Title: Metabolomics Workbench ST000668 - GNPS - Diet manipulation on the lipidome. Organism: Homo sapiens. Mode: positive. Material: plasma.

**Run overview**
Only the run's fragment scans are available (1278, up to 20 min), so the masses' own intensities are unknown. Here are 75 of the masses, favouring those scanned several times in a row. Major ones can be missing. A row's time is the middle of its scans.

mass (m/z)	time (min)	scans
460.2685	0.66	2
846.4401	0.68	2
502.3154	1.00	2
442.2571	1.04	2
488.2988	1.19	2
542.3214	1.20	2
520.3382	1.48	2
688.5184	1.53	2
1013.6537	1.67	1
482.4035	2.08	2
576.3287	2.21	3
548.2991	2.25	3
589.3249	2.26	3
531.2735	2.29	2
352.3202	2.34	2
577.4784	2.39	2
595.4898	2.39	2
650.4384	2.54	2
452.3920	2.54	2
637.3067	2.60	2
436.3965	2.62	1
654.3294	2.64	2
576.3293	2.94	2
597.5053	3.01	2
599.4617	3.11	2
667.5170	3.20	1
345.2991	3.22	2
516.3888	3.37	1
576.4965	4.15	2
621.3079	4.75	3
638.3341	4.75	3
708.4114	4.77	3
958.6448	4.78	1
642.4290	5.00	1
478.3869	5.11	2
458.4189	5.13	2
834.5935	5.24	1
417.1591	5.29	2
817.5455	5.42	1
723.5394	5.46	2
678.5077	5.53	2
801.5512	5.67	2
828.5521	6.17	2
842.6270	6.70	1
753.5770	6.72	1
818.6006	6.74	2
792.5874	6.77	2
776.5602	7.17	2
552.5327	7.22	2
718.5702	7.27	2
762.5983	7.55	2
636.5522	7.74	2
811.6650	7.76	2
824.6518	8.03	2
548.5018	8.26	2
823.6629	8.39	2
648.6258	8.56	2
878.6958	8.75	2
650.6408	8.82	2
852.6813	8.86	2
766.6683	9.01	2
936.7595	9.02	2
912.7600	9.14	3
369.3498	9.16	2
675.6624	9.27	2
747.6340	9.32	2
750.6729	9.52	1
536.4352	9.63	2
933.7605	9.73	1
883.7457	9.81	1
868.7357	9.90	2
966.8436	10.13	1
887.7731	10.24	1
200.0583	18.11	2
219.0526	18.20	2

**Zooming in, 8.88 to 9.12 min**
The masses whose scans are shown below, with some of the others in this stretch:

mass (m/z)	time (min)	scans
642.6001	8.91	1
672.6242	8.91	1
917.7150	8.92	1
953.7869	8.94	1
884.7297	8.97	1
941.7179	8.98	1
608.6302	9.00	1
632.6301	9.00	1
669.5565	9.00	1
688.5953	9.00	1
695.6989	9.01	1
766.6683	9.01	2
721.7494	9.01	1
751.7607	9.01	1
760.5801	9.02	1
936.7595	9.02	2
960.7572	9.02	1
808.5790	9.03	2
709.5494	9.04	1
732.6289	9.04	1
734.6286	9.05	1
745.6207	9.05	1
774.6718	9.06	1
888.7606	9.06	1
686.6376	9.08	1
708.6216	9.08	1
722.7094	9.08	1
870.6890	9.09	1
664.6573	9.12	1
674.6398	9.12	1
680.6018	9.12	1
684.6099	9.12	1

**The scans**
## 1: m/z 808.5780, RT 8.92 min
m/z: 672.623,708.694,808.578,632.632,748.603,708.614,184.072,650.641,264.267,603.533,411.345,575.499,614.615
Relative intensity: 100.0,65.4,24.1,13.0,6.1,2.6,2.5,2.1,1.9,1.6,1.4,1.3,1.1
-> Probably PC 36:2, C44H84NO8P, as [M+Na]+. This ion alone may not settle the call. Estimated probability 0.72.
Peaks: 672.623 C42H83NNaO3+ | 808.578 C44H84NNaO8P+ precursor

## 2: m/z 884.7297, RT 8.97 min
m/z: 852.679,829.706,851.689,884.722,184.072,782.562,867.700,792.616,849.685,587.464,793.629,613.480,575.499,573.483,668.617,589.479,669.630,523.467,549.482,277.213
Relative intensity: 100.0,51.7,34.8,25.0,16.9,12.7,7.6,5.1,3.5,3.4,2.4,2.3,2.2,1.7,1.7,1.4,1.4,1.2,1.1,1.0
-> Ion C55H98NO7+, likely [M+NH4]+ of C55H94O7; structure open. Estimated probability 0.91. Likely class: Glycerolipids. A better scan would help confirm this.
Peaks: 852.679 C54H92O7+• | 867.700 C55H95O7+ (loss of NH3) | 884.722 C55H98NO7+ precursor

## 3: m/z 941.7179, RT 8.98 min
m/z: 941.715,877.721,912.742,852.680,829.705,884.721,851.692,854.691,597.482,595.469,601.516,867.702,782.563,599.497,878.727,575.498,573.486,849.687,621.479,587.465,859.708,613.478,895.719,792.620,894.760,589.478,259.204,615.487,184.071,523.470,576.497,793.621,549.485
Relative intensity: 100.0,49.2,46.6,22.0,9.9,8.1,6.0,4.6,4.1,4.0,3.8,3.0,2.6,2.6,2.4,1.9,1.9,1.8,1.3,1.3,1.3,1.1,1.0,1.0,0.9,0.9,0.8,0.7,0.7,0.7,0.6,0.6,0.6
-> Ion formula probably C59H98NaO7+. This ion alone may not settle the call.

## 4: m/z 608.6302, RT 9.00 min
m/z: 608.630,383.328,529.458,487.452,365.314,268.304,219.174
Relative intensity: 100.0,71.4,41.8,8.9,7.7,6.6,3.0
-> Ion formula probably C40H82NO2+. A better scan would help confirm this.

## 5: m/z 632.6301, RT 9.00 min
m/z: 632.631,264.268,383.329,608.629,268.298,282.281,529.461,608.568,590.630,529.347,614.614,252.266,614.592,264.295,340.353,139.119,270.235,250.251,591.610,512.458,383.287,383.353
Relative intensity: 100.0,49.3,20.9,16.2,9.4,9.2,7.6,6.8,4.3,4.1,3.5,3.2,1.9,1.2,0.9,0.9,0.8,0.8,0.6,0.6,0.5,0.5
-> Ion formula probably C42H82NO2+. A better scan would help confirm this.

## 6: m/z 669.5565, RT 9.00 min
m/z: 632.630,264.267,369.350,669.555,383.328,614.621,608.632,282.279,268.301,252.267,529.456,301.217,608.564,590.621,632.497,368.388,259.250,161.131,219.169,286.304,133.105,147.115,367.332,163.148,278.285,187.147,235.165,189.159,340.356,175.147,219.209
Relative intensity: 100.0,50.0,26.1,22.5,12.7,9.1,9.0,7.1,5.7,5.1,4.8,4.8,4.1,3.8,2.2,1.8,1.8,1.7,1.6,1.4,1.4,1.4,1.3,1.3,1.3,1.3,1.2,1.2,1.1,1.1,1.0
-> Ion formula probably C47H73O2+. A better scan would help confirm this. Some main peaks are unassigned, so the spectrum may be mixed.

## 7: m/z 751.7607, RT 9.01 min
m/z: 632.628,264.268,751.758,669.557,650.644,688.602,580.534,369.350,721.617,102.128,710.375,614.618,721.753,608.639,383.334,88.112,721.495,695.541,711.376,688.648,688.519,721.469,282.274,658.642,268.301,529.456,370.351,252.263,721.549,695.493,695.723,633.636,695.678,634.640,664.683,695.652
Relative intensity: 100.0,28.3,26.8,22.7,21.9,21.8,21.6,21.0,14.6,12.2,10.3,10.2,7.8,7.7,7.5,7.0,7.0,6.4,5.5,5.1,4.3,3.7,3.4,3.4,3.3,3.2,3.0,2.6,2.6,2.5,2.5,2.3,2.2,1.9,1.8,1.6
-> Low-mass fragments fit 102.128 C6H16N+, 88.112 C5H14N+.

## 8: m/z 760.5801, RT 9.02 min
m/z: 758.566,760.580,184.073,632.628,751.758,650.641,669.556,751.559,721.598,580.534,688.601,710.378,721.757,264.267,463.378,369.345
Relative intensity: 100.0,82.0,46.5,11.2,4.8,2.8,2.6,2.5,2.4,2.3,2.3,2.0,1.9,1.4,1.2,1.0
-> Ion formula C42H83NO8P+; adduct and structure open.

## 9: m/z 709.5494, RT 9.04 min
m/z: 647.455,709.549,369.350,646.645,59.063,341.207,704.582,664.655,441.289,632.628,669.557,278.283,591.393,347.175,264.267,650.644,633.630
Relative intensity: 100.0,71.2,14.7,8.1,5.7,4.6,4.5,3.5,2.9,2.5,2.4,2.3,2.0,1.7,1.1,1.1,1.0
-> Ion formula probably C47H74NaO3+. This ion alone may not settle the call.

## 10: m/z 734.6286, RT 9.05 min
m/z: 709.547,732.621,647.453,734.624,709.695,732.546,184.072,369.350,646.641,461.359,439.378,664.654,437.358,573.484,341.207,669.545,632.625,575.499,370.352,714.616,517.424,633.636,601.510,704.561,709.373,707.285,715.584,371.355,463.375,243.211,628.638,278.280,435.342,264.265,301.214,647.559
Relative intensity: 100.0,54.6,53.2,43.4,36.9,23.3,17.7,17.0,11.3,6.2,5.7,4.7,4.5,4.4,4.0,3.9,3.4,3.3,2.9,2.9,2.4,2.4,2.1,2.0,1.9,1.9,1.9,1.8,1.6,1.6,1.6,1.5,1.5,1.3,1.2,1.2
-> Ion formula probably C45H84NO6+. Some main peaks are unassigned, so the spectrum may be mixed.

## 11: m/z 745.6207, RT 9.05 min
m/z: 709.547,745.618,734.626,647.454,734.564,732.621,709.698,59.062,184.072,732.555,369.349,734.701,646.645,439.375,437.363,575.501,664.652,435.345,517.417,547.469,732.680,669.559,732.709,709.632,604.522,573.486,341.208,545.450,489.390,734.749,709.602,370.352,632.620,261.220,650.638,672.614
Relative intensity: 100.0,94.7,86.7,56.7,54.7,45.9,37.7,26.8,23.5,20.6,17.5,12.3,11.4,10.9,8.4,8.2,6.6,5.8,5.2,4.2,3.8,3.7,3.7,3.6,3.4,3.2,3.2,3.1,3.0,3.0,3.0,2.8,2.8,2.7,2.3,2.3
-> Ion formula probably C42H86N2O6P+. A better scan would help confirm this. Some main peaks are unassigned, so the spectrum may be mixed.

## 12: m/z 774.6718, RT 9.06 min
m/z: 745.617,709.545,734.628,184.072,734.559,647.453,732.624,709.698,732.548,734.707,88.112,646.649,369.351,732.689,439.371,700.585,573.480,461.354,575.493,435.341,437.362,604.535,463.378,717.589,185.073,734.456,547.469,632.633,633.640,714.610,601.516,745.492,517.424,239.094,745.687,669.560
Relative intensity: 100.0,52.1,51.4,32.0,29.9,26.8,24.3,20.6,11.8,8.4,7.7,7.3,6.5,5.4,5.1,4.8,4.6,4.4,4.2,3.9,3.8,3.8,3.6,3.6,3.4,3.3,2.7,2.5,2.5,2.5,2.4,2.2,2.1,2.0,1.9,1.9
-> Precursor loses C3H6 to 732.624. Low-mass fragments fit 88.112 C5H14N+.

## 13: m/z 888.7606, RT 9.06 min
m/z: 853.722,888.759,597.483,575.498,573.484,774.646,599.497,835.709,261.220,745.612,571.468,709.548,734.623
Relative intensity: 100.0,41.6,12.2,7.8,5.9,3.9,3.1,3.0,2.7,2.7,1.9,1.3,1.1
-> Ion C55H102NO7+, likely [M+NH4]+ of C55H98O7; structure open. Estimated probability 0.98. Likely class: Glycerolipids.
Peaks: 573.484 C37H65O4+ | 575.498 C37H67O4+ | 853.722 C55H97O6+ (loss of H2O + NH3) | 888.759 C55H102NO7+ precursor

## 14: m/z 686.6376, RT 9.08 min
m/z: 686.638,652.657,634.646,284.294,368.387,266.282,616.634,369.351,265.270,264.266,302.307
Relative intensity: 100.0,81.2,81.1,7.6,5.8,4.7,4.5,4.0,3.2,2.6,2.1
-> Ion formula probably C43H85NNaO3+. This ion alone may not settle the call.

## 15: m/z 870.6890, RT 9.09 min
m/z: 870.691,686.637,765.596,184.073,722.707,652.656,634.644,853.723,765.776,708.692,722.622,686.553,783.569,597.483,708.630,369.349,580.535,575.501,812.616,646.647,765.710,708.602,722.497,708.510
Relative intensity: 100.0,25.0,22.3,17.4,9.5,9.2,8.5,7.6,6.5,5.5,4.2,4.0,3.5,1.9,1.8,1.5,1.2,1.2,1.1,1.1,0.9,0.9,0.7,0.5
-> Level 3: PC 42:2 | C50H96NO8P | [M+H]+.
Peaks: 184.073 C5H15NO4P+ | 369.349 C27H45+ | 575.501 C37H67O4+ | 597.483 C32H70O7P+ | 634.644 C42H84NO2+ | 646.647 C43H84NO2+ | 652.656 C42H86NO3+ | 765.596 C45H84NO6P+• | 812.616 C46H87NO8P+ (loss of C4H10) | 870.691 C50H97NO8P+ precursor

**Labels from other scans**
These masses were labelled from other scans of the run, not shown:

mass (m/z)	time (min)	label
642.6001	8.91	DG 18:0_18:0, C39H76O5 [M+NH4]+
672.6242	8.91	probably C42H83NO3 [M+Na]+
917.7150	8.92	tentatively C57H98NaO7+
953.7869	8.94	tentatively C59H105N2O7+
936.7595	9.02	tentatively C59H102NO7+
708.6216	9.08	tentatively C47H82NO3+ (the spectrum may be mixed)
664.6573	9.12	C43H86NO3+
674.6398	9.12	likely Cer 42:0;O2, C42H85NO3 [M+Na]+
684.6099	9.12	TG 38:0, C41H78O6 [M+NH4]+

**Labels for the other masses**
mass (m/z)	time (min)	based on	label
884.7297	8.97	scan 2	probably C55H94O7 [M+NH4]+
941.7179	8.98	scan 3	tentatively C59H98NaO7+
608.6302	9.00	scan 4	tentatively C40H82NO2+
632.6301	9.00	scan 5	tentatively C42H82NO2+
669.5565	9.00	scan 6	tentatively C47H73O2+ (the spectrum may be mixed)
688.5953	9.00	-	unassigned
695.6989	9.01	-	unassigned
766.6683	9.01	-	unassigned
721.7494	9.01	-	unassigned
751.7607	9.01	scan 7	unassigned
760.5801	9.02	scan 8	probably C42H83NO8P+
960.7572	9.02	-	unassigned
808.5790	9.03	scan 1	likely PC 36:2, C44H84NO8P [M+Na]+
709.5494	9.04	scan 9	tentatively C47H74NaO3+
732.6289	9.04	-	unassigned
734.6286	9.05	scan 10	tentatively C45H84NO6+ (the spectrum may be mixed)
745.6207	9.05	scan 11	tentatively C42H86N2O6P+ (the spectrum may be mixed)
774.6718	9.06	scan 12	unassigned
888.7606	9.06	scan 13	probably C55H98O7 [M+NH4]+
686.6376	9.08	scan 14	tentatively C43H85NNaO3+
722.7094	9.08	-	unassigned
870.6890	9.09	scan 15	PC 42:2, C50H96NO8P [M+H]+
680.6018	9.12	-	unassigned